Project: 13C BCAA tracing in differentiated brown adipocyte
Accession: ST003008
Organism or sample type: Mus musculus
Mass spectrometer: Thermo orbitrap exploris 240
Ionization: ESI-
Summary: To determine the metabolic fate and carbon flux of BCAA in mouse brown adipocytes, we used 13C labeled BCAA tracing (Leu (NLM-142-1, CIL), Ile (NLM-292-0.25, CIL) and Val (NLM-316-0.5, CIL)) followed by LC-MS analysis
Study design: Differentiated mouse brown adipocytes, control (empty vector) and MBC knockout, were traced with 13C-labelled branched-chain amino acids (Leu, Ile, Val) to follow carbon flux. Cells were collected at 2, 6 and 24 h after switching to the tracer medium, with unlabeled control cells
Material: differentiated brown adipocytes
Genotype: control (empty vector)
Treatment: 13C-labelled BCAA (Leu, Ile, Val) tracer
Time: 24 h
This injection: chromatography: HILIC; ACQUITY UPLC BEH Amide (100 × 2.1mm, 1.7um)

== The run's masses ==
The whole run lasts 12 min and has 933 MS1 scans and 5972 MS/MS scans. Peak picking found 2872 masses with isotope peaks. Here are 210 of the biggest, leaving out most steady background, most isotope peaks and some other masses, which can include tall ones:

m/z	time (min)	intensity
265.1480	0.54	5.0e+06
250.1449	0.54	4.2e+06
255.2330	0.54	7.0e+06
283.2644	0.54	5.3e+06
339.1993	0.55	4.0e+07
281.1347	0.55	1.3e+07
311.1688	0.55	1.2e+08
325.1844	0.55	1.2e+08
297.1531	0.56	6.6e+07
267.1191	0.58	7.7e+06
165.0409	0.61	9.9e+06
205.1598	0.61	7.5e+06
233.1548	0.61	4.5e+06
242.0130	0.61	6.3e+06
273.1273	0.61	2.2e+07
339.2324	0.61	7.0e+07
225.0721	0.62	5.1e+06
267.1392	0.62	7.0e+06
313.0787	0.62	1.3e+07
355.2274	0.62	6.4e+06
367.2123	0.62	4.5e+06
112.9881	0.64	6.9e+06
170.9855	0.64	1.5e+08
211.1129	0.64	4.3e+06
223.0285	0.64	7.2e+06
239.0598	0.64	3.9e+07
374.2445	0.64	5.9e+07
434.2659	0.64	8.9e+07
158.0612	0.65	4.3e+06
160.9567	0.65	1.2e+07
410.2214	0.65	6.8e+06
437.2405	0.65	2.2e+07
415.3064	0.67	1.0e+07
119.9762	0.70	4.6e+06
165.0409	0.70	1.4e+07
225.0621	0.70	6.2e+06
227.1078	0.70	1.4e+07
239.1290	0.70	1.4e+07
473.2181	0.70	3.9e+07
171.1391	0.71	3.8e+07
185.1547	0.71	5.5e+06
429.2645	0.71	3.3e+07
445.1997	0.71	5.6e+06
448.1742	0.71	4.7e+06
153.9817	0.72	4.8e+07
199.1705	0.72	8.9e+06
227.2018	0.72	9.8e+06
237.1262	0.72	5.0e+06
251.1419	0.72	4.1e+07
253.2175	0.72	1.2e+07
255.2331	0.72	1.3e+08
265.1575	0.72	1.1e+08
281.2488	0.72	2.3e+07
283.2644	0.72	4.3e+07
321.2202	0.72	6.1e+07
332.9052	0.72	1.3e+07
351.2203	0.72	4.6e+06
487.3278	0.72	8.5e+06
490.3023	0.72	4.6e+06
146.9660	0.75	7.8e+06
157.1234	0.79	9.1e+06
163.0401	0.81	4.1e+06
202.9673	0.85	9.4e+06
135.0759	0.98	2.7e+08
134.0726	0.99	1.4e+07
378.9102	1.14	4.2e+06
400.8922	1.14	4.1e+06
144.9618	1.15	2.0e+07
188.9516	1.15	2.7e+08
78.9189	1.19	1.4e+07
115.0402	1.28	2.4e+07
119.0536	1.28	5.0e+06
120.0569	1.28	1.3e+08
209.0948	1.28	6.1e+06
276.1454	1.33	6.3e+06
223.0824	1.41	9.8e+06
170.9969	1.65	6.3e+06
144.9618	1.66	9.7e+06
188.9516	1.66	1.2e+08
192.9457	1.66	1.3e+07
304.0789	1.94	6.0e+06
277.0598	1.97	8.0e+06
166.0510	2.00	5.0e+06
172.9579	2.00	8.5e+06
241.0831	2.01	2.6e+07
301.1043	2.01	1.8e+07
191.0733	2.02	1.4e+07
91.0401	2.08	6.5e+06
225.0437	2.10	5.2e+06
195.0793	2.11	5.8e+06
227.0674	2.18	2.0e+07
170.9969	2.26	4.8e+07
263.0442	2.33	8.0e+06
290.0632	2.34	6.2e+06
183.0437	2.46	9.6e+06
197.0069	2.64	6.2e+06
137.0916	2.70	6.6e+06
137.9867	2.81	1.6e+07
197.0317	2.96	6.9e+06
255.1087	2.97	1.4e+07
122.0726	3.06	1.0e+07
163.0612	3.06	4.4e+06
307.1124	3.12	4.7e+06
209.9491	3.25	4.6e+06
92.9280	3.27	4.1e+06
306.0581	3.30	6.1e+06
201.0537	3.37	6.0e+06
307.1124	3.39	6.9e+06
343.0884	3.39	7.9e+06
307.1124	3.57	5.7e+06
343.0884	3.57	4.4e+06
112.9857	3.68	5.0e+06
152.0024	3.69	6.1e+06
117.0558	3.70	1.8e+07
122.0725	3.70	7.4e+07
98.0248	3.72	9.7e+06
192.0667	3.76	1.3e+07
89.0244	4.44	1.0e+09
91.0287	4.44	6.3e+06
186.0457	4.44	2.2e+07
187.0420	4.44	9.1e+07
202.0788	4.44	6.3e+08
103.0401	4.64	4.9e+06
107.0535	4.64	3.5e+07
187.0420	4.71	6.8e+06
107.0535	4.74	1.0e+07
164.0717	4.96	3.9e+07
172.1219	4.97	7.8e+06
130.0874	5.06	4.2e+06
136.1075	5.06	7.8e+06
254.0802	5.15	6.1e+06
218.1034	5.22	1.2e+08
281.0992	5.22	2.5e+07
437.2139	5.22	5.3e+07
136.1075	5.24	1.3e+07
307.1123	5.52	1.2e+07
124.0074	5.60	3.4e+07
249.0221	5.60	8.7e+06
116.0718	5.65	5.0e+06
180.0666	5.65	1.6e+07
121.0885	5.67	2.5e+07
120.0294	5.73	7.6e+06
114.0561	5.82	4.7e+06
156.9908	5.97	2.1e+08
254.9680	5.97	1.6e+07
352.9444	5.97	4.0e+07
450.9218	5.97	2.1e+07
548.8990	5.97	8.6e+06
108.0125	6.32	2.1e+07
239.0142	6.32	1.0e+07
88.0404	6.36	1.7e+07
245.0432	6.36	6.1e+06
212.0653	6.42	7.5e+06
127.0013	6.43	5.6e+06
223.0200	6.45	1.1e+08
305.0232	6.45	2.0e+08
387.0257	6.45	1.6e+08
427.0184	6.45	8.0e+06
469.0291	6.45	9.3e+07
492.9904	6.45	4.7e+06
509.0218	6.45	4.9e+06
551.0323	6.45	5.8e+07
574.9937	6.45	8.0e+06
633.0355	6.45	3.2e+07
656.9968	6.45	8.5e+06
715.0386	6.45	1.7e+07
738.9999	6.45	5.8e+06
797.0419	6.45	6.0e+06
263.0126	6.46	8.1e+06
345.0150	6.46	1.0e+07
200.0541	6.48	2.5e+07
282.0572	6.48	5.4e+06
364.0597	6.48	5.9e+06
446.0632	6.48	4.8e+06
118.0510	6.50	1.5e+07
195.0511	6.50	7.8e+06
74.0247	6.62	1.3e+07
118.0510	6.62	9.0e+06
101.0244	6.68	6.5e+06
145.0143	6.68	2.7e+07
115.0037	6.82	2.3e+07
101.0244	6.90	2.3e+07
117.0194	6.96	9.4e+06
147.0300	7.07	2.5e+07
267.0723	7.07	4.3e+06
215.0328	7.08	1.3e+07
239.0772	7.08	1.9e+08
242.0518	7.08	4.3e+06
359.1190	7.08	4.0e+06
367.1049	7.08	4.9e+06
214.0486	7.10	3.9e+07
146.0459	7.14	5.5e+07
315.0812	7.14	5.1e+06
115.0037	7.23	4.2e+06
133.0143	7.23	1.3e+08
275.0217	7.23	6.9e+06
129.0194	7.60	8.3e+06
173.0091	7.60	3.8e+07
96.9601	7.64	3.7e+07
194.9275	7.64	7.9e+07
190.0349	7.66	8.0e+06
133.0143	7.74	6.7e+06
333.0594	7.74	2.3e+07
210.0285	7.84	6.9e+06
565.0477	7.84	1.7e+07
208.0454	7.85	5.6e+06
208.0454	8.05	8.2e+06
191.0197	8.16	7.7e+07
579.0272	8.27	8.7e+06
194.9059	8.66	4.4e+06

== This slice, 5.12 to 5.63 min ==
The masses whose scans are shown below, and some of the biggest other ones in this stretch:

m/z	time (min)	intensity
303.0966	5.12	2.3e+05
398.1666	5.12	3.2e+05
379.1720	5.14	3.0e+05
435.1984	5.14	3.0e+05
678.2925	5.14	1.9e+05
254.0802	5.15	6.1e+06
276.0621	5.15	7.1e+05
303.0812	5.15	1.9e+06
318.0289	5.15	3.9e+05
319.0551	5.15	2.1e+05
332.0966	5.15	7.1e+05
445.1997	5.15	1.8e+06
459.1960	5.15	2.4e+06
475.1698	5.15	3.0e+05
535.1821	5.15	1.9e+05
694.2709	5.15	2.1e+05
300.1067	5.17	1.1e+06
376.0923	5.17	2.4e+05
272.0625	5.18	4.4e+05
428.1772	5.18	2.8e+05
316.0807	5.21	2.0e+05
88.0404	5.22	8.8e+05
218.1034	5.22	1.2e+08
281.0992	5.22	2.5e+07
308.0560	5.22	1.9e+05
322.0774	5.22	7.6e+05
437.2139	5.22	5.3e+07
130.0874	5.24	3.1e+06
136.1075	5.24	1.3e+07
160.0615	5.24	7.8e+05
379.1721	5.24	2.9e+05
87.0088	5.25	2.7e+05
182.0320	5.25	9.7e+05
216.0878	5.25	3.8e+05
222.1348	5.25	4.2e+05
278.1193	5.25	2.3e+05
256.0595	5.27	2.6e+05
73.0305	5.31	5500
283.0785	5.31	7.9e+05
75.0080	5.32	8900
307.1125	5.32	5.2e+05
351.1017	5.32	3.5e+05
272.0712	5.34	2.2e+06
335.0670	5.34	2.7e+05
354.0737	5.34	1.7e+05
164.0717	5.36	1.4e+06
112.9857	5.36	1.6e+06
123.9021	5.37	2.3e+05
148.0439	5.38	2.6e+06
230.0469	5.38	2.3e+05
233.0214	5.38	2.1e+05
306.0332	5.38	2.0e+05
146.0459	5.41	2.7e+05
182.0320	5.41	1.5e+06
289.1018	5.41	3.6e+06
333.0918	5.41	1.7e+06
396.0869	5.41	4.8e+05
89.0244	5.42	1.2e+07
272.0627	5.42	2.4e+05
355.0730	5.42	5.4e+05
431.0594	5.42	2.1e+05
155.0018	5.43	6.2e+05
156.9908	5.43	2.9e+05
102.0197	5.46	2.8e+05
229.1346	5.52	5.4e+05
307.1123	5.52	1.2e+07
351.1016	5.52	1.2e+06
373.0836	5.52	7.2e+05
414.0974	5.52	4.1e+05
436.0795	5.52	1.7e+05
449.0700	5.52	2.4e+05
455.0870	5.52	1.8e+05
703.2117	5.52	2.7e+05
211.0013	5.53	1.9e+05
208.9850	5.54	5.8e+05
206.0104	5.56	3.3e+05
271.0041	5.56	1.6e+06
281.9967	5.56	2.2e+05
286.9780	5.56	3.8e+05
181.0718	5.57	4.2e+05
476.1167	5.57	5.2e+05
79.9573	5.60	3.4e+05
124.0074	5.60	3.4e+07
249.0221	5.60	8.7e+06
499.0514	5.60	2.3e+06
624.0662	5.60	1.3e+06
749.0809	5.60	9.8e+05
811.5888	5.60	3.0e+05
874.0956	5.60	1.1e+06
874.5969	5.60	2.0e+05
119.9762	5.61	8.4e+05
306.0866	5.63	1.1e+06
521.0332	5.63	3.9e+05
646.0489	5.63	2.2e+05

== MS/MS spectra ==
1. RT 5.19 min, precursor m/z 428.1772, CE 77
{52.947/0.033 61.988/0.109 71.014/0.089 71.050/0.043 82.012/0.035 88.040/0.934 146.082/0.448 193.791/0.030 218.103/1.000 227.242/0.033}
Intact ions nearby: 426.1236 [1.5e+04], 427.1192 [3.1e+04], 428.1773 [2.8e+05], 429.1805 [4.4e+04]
Ion formula probably C16H30NO12-.
Assigned peaks: 71.014 C3H3O2- | 71.050 C4H7O- | 88.040 C3H6NO2- | 146.082 C6H12NO3- | 218.103 C9H16NO5-

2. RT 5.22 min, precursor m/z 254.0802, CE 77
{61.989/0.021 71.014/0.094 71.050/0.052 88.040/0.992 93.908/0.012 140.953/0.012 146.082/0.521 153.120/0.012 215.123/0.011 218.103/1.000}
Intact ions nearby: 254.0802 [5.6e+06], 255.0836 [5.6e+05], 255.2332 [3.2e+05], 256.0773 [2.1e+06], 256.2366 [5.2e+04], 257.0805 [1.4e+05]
pantothenic acid, CC(C)(CO)C(O)C(=O)NCCC(=O)O; C9H17NO5, [M+Cl]-. No standard was run.
Ranked candidates for C9H17NO5 [M+Cl]-: pantothenic acid, CC(C)(CO)C(O)C(=O)NCCC(=O)O (0.97) | something else (0.03)
Assigned peaks: 71.014 C3H3O2- | 71.050 C4H7O- (piece *C(C)(C)CO) | 88.040 C3H6NO2- | 146.082 C6H12NO3- (piece *NC(=O)C(O)C(C)(C)CO) | 218.103 C9H16NO5- (loss of HCl)

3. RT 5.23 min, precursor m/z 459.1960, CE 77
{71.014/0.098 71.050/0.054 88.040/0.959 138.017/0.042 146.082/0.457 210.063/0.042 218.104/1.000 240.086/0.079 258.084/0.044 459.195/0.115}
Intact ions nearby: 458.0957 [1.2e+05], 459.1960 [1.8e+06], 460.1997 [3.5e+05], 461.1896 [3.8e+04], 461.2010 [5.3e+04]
Elutes with scan 2, and together they fit one molecule, C9H17NO5, as [M+Cl]- there and [2M+Na-2H]- here. That would make the ion C18H32N2NaO10-.
Assigned peaks: 71.014 C3H3O2- | 71.050 C4H7O- | 88.040 C3H6NO2- | 138.017 C4H5NNaO3- | 146.082 C6H12NO3- | 210.063 C6H12NO7- | 218.104 C9H16NO5- | 240.086 C9H15NNaO5- | 258.084 C7H16NO9- | 459.195 precursor

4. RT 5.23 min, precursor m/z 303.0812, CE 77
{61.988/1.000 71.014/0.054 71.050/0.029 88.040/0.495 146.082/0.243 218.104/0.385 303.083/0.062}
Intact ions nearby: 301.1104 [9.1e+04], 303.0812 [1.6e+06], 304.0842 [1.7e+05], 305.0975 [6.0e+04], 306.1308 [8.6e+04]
Ion formula C9H16N2NaO8-; adduct and structure open. This ion alone may not settle the call.
Assigned peaks: 71.014 C3H3O2- | 88.040 C3H6NO2- | 146.082 C6H12NO3- | 303.083 precursor

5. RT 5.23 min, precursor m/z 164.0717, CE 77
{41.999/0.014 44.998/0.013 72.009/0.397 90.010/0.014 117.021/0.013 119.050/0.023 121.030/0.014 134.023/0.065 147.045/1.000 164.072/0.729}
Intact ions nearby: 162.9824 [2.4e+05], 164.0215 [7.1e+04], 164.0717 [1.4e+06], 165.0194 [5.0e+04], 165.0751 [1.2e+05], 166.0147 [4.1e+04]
Phenylalanine, NC(Cc1ccccc1)C(=O)O; C9H11NO2, [M-H]-. No standard was run.
Ranked candidates for C9H11NO2 [M-H]-: Phenylalanine, NC(Cc1ccccc1)C(=O)O (0.96) | something else (0.04)
Assigned peaks: 72.009 C2H2NO2- (loss of C7H8) | 147.045 C9H7O2- (loss of NH3) | 164.072 precursor

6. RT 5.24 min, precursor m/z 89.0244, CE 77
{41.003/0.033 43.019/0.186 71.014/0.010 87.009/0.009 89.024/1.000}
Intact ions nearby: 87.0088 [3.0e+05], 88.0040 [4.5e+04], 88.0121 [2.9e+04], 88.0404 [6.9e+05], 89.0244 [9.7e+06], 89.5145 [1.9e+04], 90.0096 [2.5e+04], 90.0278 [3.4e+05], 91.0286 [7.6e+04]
Ion formula C3H5O3-; adduct and structure open. Possibly formed in the source.
Assigned peaks: 41.003 C2HO- (loss of CH4O2) | 43.019 C2H3O- (loss of CH2O2) | 71.014 C3H3O2- (loss of H2O) | 89.024 precursor

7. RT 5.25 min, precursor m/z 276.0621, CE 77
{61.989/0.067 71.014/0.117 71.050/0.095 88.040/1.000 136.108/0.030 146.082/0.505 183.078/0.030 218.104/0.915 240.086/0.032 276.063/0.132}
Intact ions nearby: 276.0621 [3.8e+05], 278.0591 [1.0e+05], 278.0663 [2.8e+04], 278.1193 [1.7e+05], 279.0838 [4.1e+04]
Ion formula C9H16ClNNaO5-; adduct and structure open. This ion alone may not settle the call.
Assigned peaks: 71.014 C3H3O2- | 71.050 C4H7O- | 88.040 C3H6NO2- | 146.082 C6H12NO3- | 218.104 C9H16NO5- (loss of ClNa) | 276.063 precursor

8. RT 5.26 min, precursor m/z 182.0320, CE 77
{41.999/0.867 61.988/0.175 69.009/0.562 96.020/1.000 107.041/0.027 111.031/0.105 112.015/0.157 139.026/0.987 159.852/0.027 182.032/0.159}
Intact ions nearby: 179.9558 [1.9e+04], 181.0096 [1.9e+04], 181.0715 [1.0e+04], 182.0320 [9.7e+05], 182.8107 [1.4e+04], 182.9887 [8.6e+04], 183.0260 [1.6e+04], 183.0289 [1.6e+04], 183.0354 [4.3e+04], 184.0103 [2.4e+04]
Ion formula C5H4N5O3-; adduct and structure open.
Assigned peaks: 41.999 CNO- | 69.009 C2HN2O- | 96.020 C3H2N3O- (loss of C2H2N2O2) | 112.015 C3H2N3O2- (loss of C2H2N2O) | 139.026 C4H3N4O2- (loss of HNCO) | 182.032 precursor

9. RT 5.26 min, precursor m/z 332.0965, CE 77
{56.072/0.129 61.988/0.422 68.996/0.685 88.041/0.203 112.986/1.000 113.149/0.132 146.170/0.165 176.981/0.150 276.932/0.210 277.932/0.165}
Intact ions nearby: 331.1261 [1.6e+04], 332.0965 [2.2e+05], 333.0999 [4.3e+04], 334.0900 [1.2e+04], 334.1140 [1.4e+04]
Appears at about the same time as scan 2, and the two masses fit one molecule, C9H17NO5, as [M+Cl]- there and [M+CF3COO]- here. That would make the ion C11H17F3NO7-.
Assigned peaks: 68.996 CF3- | 88.041 C3H6NO2- | 112.986 C2F3O2-

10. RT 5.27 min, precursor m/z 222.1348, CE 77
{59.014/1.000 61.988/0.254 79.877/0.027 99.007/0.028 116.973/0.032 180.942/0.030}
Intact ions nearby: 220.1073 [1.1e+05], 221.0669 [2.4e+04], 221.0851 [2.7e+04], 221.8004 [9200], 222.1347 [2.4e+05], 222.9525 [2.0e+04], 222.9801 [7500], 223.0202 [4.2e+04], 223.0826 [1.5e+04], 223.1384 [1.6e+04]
Ion formula C9H20NO5-; adduct and structure open.
Assigned peaks: 59.014 C2H3O2-

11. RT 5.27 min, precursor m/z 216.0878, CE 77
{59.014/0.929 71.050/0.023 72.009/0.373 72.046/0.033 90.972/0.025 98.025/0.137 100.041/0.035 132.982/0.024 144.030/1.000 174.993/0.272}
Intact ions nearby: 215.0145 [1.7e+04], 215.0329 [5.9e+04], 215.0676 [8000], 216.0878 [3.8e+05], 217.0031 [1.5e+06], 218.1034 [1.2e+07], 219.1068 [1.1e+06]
C9H14NO5-; most likely C9H15NO5 as [M-H]-. No structure assigned.
Assigned peaks: 59.014 C2H3O2- | 72.009 C2H2NO2- | 98.025 C4H4NO2- | 144.030 C5H6NO4- (loss of C4H8O)

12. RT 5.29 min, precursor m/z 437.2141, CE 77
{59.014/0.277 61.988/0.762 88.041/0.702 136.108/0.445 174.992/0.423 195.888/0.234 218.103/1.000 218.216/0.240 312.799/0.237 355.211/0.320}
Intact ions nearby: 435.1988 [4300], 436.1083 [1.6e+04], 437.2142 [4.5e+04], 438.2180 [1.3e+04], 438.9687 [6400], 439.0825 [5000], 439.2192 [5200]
Ion formula C18H33N2O10-; adduct and structure open. This ion alone may not settle the call.
Assigned peaks: 59.014 C2H3O2- | 88.041 C3H6NO2- | 218.103 C9H16NO5-

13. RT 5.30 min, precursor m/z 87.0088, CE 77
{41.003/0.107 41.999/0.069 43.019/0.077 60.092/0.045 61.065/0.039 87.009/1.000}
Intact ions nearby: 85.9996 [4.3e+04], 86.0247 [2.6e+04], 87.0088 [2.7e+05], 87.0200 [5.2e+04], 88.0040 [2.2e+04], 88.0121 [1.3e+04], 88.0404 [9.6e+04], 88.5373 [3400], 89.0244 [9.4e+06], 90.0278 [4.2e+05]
Ion formula C3H3O3-; adduct and structure open. Possibly formed in the source.
Assigned peaks: 41.003 C2HO- (loss of CH2O2) | 43.019 C2H3O- (loss of CO2) | 87.009 precursor

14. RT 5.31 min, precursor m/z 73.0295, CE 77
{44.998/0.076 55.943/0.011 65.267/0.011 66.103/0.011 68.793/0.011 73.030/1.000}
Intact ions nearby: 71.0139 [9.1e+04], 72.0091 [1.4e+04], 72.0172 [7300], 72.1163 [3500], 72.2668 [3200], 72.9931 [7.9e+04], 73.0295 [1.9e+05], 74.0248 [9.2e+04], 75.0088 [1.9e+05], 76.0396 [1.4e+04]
Ion formula C3H5O2-; adduct and structure open. This scan alone may not settle the call.
Ranked candidates for C3H6O2 [M-H]-: propionate, CCC(=O)O (0.26) | something else (0.74)
Assigned peaks: 44.998 CHO2- (loss of C2H4) | 73.030 precursor

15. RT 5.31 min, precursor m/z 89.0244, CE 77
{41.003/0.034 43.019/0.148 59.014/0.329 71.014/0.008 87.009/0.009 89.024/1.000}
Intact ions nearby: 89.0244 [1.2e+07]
Ion formula C3H5O3-; adduct and structure open.
Assigned peaks: 41.003 C2HO- (loss of CH4O2) | 43.019 C2H3O- (loss of CH2O2) | 59.014 C2H3O2- (loss of CH2O) | 89.024 precursor

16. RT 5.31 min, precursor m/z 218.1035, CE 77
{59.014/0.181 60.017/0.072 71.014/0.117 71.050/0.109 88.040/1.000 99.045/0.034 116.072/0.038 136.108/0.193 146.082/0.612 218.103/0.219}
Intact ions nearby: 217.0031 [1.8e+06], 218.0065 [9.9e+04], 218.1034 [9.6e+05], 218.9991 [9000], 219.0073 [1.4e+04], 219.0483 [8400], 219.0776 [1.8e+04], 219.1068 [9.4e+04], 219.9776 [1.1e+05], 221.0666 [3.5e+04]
Neutral formula C9H17NO5 ([M-H]-); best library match pantothenic acid, SMILES CC(C)(CO)C(O)C(=O)NCCC(=O)O. No standard was run, so an isomer is possible.
Assigned peaks: 59.014 C2H3O2- acetate or sugar cross-ring ion | 71.014 C3H3O2- | 71.050 C4H7O- (piece *C(C)(C)CO) | 88.040 C3H6NO2- | 99.045 C5H7O2- | 116.072 C5H10NO2- | 146.082 C6H12NO3- (piece *NC(=O)C(O)C(C)(C)CO) | 218.103 precursor

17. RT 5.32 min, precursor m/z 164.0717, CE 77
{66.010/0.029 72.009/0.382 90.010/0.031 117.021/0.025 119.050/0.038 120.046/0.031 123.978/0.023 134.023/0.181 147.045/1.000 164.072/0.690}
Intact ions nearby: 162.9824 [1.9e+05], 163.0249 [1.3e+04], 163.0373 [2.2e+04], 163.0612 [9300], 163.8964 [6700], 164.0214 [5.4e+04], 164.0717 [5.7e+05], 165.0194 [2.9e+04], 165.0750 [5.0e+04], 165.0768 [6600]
Ion formula C9H10NO2-; adduct and structure open. Possibly formed in the source.
Assigned peaks: 72.009 C2H2NO2- (loss of C7H8) | 147.045 C9H7O2- (loss of NH3) | 164.072 precursor

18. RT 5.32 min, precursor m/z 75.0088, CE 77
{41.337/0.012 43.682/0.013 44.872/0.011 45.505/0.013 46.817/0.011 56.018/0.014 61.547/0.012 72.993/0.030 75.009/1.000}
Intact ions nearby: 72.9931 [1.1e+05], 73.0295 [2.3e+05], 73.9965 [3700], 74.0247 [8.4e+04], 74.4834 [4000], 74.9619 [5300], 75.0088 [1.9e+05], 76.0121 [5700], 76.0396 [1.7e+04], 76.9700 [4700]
Ion formula C2H3O3-; adduct and structure open. This scan alone may not settle the call.

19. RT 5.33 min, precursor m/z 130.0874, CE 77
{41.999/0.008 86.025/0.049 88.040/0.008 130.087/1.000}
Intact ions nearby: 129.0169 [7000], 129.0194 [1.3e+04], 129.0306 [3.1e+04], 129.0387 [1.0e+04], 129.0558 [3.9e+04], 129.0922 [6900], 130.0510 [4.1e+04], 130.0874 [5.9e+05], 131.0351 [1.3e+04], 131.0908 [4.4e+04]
Ion formula C6H12NO2-; adduct and structure open. Possibly formed in the source.
Assigned peaks: 41.999 CNO- (loss of C5H12O) | 86.025 C3H4NO2- (loss of C3H8) | 88.040 C3H6NO2- (loss of C3H6) | 130.087 precursor

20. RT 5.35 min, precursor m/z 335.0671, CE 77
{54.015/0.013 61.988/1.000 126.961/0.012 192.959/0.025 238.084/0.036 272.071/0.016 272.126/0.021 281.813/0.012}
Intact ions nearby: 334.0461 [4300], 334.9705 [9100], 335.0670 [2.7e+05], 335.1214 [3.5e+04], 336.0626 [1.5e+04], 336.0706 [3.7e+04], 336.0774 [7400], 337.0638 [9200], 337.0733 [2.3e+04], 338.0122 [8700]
Formula candidates: C10H15N4O7S-, score 0.58; C18H11N2O5-, score 0.42. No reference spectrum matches.

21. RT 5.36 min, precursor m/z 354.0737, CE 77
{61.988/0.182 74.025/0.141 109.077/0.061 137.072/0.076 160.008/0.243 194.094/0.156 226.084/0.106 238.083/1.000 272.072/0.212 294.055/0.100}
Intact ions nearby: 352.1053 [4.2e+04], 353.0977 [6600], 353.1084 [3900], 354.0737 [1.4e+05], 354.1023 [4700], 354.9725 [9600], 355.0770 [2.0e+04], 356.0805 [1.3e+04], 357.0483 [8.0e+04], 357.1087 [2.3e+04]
Low-mass fragments fit 137.072 C7H9N2O-, 109.077 C6H9N2-, 74.025 C2H4NO2-. Formula candidates: C14H13FN3O7-, score 0.12. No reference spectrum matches.

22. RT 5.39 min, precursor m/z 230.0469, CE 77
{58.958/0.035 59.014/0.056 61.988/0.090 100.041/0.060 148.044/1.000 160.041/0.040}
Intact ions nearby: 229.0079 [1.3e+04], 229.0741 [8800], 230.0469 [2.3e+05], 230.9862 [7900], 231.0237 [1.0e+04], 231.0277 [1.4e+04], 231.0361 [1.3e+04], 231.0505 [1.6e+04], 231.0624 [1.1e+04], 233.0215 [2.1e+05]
Low-mass fragments fit 59.014 C2H3O2-. No formula scored well. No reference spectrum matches.

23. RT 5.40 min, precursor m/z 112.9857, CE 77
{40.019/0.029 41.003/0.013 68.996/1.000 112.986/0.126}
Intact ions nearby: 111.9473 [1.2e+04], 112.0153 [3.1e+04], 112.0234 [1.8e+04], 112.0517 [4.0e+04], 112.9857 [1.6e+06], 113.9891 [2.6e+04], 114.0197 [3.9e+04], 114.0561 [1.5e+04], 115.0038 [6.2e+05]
Likely Trifluoroacetic acid, O=C(O)C(F)(F)F (C2HF3O2, [M-H]-).
Ranked candidates for C2HF3O2 [M-H]-: Trifluoroacetic acid, O=C(O)C(F)(F)F (0.82) | something else (0.18)
Assigned peaks: 68.996 CF3- (loss of CO2) | 112.986 precursor

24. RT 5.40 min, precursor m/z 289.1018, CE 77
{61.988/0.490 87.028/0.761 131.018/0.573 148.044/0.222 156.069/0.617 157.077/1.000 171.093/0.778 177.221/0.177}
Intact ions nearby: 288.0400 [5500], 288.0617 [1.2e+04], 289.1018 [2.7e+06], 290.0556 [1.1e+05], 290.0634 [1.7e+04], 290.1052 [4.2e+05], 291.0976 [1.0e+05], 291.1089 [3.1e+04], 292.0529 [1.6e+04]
Ion formula probably C15H17N2O2S-. This ion alone may not settle the call.
Assigned peaks: 87.028 C4H7S- | 131.018 C5H7O2S- | 148.044 C5H10NO2S- | 156.069 C10H8N2-• | 157.077 C10H9N2- | 171.093 C11H11N2-

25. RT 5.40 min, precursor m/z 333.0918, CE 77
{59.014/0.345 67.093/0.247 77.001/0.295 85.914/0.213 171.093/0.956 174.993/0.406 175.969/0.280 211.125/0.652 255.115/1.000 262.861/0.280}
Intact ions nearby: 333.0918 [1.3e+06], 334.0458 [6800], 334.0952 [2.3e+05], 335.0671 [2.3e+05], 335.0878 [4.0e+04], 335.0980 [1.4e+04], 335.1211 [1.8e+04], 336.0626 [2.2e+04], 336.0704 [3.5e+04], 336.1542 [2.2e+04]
[M-H]- of C16H18N2O4S; best candidate, uncertain: benzylpenillic acid, CC1(C)SC2C(C(=O)O)N=C(Cc3ccccc3)N2C1C(=O)O.
Ranked candidates for C16H18N2O4S [M-H]-: benzylpenillic acid, CC1(C)SC2C(C(=O)O)N=C(Cc3ccccc3)N2C1C(=O)O (0.65) | something else (0.35)
Assigned peaks: 59.014 C2H3O2- | 171.093 C11H11N2- | 211.125 C14H15N2- | 255.115 C15H15N2O2- (loss of CH2O2S)

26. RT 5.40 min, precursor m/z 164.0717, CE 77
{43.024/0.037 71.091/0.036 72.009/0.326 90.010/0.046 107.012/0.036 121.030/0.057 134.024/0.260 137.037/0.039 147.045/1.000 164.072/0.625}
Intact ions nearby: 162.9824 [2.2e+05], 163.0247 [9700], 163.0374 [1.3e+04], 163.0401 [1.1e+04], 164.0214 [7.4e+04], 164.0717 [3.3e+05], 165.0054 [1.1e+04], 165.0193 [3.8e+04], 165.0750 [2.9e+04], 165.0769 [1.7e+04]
Likely Phenylalanine, NC(Cc1ccccc1)C(=O)O (C9H11NO2, [M-H]-).
Ranked candidates for C9H11NO2 [M-H]-: Phenylalanine, NC(Cc1ccccc1)C(=O)O (0.87) | something else (0.13)
Assigned peaks: 72.009 C2H2NO2- (loss of C7H8) | 121.030 C7H5O2- (loss of C2H5N) | 147.045 C9H7O2- (loss of NH3) | 164.072 precursor

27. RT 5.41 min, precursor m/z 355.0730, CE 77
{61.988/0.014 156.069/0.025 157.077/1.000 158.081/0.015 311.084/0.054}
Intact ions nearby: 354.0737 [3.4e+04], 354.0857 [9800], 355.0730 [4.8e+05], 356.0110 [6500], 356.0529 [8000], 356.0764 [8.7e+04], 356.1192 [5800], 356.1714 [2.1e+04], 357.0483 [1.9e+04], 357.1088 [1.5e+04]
Elutes with scan 25, and the two masses fit one molecule, C16H18N2O4S, as [M-H]- there and [M+Na-2H]- here. So this ion is probably C16H16N2NaO4S-.
Assigned peaks: 311.084 C15H16N2NaO2S- (loss of CO2)

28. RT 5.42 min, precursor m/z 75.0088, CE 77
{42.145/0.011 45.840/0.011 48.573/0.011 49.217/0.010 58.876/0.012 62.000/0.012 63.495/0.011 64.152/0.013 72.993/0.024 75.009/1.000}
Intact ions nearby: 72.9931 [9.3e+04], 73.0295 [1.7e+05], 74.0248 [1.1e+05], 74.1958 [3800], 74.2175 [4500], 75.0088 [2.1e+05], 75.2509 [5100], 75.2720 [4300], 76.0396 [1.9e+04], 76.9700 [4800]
Ion formula C2H3O3-; adduct and structure open. This scan alone may not settle the call.

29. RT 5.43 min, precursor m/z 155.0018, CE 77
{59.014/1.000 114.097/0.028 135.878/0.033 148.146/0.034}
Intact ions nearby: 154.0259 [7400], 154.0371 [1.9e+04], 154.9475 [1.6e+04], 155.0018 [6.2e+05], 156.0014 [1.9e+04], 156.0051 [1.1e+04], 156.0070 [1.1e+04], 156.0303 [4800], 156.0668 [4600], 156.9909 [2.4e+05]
Ion formula probably C3H7O5S-. This scan alone may not settle the call.
Assigned peaks: 59.014 C2H3O2- (loss of CH4O3S)

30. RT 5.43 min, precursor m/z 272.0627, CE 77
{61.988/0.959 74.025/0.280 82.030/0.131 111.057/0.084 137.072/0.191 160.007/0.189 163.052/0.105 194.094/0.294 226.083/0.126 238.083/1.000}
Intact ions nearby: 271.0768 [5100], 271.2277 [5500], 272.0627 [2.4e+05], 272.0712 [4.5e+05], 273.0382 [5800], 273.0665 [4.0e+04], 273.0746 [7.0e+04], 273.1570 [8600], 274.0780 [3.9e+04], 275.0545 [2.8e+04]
Low-mass fragments fit 74.025 C2H4NO2-. Possible markers: 74.025 (glycinate). No formula scored well. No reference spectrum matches. The spectrum may be mixed.

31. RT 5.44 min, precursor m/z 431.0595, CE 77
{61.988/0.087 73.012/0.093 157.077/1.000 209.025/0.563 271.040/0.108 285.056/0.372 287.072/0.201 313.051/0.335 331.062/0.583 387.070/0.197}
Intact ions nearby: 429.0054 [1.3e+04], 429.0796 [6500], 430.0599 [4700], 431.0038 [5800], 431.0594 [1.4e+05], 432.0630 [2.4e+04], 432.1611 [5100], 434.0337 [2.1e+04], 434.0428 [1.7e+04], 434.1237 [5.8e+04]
Neutral losses: CO2 to 387.070. Low-mass fragments fit 157.077 C10H9N2-. No formula scored well. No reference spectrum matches.

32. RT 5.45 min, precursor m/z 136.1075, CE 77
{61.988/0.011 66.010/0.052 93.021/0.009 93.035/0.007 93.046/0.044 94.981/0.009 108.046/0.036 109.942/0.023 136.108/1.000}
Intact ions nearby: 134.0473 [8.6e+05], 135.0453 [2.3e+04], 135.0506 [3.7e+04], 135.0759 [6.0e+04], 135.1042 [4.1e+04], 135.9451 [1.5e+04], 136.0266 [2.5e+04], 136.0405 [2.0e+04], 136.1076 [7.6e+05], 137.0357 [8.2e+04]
No formula scored well. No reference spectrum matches.

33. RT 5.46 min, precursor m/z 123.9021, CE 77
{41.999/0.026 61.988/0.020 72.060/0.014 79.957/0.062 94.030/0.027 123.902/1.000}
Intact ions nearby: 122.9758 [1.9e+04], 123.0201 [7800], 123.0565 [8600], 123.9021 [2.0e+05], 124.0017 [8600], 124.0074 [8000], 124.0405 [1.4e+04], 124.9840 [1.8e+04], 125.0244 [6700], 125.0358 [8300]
Likely inorganic or metal-containing ion. This scan alone may not settle the call.

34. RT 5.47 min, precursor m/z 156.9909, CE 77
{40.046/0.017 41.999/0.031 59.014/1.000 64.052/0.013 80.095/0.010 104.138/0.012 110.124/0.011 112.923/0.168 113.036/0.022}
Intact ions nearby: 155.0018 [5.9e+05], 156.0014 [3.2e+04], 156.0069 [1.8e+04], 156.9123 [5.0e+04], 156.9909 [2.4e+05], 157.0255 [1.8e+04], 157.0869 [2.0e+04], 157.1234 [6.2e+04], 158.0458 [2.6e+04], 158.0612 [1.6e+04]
Neutral losses: H3PO4 to 59.014. Low-mass fragments fit 59.014 C2H3O2-. No formula scored well. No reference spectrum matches.

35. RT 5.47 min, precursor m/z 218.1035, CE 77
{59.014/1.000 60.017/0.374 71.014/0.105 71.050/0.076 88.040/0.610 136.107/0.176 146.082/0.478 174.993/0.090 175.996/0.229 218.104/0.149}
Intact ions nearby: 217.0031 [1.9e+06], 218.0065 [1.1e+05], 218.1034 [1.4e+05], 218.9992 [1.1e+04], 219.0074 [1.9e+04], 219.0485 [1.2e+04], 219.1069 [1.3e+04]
Likely pantothenic acid, CC(C)(CO)C(O)C(=O)NCCC(=O)O (C9H17NO5, [M-H]-).
Ranked candidates for C9H17NO5 [M-H]-: pantothenic acid, CC(C)(CO)C(O)C(=O)NCCC(=O)O (0.74) | CC(C)(CO)C(O)C(=O)OCCC(N)=O (0.05) | 3-[(3,5-dihydroxy-3-methylpentanoyl)amino]propanoic acid, CC(O)(CCO)CC(=O)NCCC(=O)O (0.03) | something else (0.18)
Assigned peaks: 59.014 C2H3O2- acetate or sugar cross-ring ion | 71.014 C3H3O2- | 71.050 C4H7O- (piece *C(C)(C)CO) | 88.040 C3H6NO2- | 146.082 C6H12NO3- (piece *NC(=O)C(O)C(C)(C)CO) | 218.104 precursor

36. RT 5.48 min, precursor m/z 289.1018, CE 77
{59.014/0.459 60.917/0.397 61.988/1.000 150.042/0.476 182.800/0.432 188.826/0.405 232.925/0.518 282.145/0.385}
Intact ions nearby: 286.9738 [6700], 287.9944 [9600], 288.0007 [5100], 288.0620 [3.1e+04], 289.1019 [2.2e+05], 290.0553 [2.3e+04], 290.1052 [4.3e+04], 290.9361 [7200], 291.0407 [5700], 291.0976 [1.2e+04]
Ion formula probably C15H17N2O2S-. This ion alone may not settle the call. Some main peaks are unassigned, so the spectrum may be mixed.

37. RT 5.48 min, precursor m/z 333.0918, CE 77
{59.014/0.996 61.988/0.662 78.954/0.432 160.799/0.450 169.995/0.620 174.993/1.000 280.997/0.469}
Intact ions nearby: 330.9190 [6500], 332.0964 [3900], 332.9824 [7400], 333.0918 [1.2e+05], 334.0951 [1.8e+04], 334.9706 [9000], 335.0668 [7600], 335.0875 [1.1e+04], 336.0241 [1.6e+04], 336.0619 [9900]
Ion formula probably C16H17N2O4S-. This scan alone may not settle the call. Some main peaks are unassigned, so the spectrum may be mixed.

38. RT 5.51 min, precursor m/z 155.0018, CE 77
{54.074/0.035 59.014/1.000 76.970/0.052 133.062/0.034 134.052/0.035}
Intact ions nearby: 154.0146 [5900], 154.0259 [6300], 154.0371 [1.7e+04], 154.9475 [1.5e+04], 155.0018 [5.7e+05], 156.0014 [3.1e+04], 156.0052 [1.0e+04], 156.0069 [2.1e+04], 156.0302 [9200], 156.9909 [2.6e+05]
Ion formula probably C3H7O5S-.
Assigned peaks: 59.014 C2H3O2- (loss of CH4O3S) | 76.970 CHO2S- (loss of C2H6O3)

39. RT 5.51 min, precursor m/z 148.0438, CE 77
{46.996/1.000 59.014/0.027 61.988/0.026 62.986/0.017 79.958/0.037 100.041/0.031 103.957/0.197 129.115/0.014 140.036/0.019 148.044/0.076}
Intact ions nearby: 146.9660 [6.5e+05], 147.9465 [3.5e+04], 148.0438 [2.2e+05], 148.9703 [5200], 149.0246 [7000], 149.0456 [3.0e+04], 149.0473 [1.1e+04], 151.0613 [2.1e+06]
Ion formula probably C5H10NO2S-. This spectrum alone may not be enough to confirm it.
Ranked candidates for C5H11NO2S [M-H]-: Methionine, CSCCC(N)C(=O)O (0.28) | 1-aci-nitro-omega-(methylsulfanyl)alkane, CSCCCC=[N+]([O-])O (0.03) | something else (0.69)
Assigned peaks: 46.996 CH3S- | 148.044 precursor

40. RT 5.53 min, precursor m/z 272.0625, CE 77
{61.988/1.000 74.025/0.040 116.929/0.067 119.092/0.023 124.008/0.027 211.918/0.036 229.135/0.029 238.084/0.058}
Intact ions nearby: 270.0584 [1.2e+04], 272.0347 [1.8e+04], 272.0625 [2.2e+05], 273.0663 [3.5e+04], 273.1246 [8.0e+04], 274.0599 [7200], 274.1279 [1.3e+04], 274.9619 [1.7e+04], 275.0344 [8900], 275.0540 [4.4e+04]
Formula candidates: C7H14NO10-, score 0.66. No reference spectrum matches.

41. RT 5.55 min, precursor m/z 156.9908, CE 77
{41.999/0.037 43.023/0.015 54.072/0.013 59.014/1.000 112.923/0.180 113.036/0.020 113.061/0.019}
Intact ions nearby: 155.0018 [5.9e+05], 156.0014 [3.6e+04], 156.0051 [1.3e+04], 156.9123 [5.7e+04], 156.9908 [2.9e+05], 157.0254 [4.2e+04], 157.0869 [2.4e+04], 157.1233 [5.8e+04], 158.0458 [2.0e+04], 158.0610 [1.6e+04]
Neutral losses: H3PO4 to 59.014. Low-mass fragments fit 59.014 C2H3O2-. No formula scored well. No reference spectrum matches.

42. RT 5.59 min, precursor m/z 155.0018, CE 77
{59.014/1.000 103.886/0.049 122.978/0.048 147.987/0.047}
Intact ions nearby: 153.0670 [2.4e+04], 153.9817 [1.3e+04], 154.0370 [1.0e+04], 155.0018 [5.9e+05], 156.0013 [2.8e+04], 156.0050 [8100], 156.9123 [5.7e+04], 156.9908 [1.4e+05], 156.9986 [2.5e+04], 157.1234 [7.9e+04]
Ion formula probably C3H7O5S-. This scan alone may not settle the call.
Assigned peaks: 59.014 C2H3O2- (loss of CH4O3S)

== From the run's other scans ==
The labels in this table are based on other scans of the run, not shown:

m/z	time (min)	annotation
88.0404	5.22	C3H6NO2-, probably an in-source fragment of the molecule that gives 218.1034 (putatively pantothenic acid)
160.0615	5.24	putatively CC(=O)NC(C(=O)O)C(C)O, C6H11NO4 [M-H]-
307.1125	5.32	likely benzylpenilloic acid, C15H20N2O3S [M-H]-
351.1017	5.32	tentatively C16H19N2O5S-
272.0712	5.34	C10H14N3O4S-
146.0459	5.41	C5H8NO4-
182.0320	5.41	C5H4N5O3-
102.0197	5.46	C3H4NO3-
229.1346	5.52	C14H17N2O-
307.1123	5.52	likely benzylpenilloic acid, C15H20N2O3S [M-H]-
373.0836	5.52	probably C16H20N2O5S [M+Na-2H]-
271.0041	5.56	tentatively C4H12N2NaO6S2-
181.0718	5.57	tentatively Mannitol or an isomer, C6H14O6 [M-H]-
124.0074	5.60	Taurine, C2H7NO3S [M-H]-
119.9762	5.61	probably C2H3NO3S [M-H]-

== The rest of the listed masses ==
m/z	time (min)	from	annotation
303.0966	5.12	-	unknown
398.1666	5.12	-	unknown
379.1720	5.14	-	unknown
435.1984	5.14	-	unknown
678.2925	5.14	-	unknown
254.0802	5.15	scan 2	pantothenic acid, C9H17NO5 [M+Cl]-
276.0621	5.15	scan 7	probably C9H16ClNNaO5-
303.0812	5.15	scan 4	probably C9H16N2NaO8-
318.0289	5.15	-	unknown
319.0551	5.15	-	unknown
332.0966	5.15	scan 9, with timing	probably [M+CF3COO]- of the molecule that gives 254.0802 (pantothenic acid)
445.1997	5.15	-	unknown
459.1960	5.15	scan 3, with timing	probably [2M+Na-2H]- of the molecule that gives 254.0802 (pantothenic acid)
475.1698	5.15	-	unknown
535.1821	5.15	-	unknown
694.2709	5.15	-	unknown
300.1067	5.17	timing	probably [M-H+CH3COONa]- of the molecule that gives 254.0802 (pantothenic acid)
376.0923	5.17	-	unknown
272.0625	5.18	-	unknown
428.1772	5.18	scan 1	tentatively C16H30NO12-
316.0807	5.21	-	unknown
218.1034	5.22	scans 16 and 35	putatively pantothenic acid, C9H17NO5 [M-H]-
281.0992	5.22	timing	probably [M+NO3]- of the molecule that gives 218.1034 (putatively pantothenic acid)
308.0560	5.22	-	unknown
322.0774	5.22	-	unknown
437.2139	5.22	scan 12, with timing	probably [2M-H]- of the molecule that gives 218.1034 (putatively pantothenic acid)
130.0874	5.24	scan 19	C6H12NO2-
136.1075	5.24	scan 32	unknown
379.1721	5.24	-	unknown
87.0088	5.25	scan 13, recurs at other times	C3H3O3- (perhaps background, or a peak's tail)
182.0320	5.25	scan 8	C5H4N5O3-
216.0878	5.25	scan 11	probably C9H15NO5 [M-H]-
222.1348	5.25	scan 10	C9H20NO5-
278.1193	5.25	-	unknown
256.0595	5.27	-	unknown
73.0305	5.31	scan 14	probably C3H5O2-
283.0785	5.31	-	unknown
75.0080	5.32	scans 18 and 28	probably C2H3O3-
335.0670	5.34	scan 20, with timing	probably [M+NO3]- of the molecule that gives 272.0712 (C10H15N3O4S)
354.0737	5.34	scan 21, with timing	probably [M-H+CH3COONa]- of the molecule that gives 272.0712 (C10H15N3O4S)
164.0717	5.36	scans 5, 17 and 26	Phenylalanine, C9H11NO2 [M-H]-
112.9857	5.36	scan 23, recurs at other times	likely Trifluoroacetic acid, C2HF3O2 [M-H]-, usually a lab contaminant (perhaps background, or a peak's tail)
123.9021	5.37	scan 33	probably an inorganic or metal-containing ion
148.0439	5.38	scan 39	tentatively C5H10NO2S-
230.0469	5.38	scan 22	unknown
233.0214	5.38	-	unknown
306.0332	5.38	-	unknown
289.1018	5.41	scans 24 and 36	tentatively C15H17N2O2S-
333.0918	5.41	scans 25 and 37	tentatively benzylpenillic acid, C16H18N2O4S [M-H]-
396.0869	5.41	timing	probably [M+NO3]- of the molecule that gives 333.0918 (tentatively benzylpenillic acid)
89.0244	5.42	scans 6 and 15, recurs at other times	C3H5O3- (perhaps background, or a peak's tail)
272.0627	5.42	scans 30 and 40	unknown
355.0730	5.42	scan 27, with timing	probably [M+Na-2H]- of the molecule that gives 333.0918 (tentatively benzylpenillic acid)
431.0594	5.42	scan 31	unknown
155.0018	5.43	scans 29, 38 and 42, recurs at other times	tentatively C3H7O5S- (perhaps background, or a peak's tail)
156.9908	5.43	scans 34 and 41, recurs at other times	unknown (perhaps background, or a peak's tail)
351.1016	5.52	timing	probably [M-H]- of the molecule that gives 373.0836 (C16H20N2O5S)
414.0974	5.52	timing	probably [M+NO3]- of the molecule that gives 373.0836 (C16H20N2O5S)
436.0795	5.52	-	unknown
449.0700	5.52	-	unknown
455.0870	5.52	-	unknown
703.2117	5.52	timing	probably [2M-H]- of the molecule that gives 373.0836 (C16H20N2O5S)
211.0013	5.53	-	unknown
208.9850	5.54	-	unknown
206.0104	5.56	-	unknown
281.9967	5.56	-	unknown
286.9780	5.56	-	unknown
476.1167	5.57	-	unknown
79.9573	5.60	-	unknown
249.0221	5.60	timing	probably [2M-H]- of the molecule that gives 124.0074 (Taurine)
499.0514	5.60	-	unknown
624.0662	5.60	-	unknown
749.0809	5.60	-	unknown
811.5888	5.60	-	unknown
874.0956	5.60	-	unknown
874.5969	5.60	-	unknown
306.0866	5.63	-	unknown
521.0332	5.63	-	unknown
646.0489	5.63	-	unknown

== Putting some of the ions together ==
- At 5.15 min, 4 masses probably come from one molecule, pantothenic acid (C9H17NO5): 254.0802 [M+Cl]-, 300.1067 [M-H+CH3COONa]-, 332.0966 [M+CF3COO]- and 459.1960 [2M+Na-2H]-.
- At 5.22 min, 4 masses probably come from one molecule, putatively pantothenic acid (C9H17NO5): 218.1034 [M-H]-, 281.0992 [M+NO3]-, 437.2139 [2M-H]- and 88.0404 fragment.
- At 5.34 min, 3 masses probably come from one molecule, C10H15N3O4S: 272.0712 [M-H]-, 335.0670 [M+NO3]- and 354.0737 [M-H+CH3COONa]-.
- At 5.41 min, 3 masses probably come from one molecule, tentatively benzylpenillic acid (C16H18N2O4S): 333.0918 [M-H]-, 396.0869 [M+NO3]- and 355.0730 [M+Na-2H]-.
- At 5.52 min, 4 masses probably come from one molecule, C16H20N2O5S: 373.0836 [M+Na-2H]-, 351.1016 [M-H]-, 414.0974 [M+NO3]- and 703.2117 [2M-H]-.
- At 5.60 min, 2 masses probably come from one molecule, Taurine (C2H7NO3S): 124.0074 [M-H]- and 249.0221 [2M-H]-.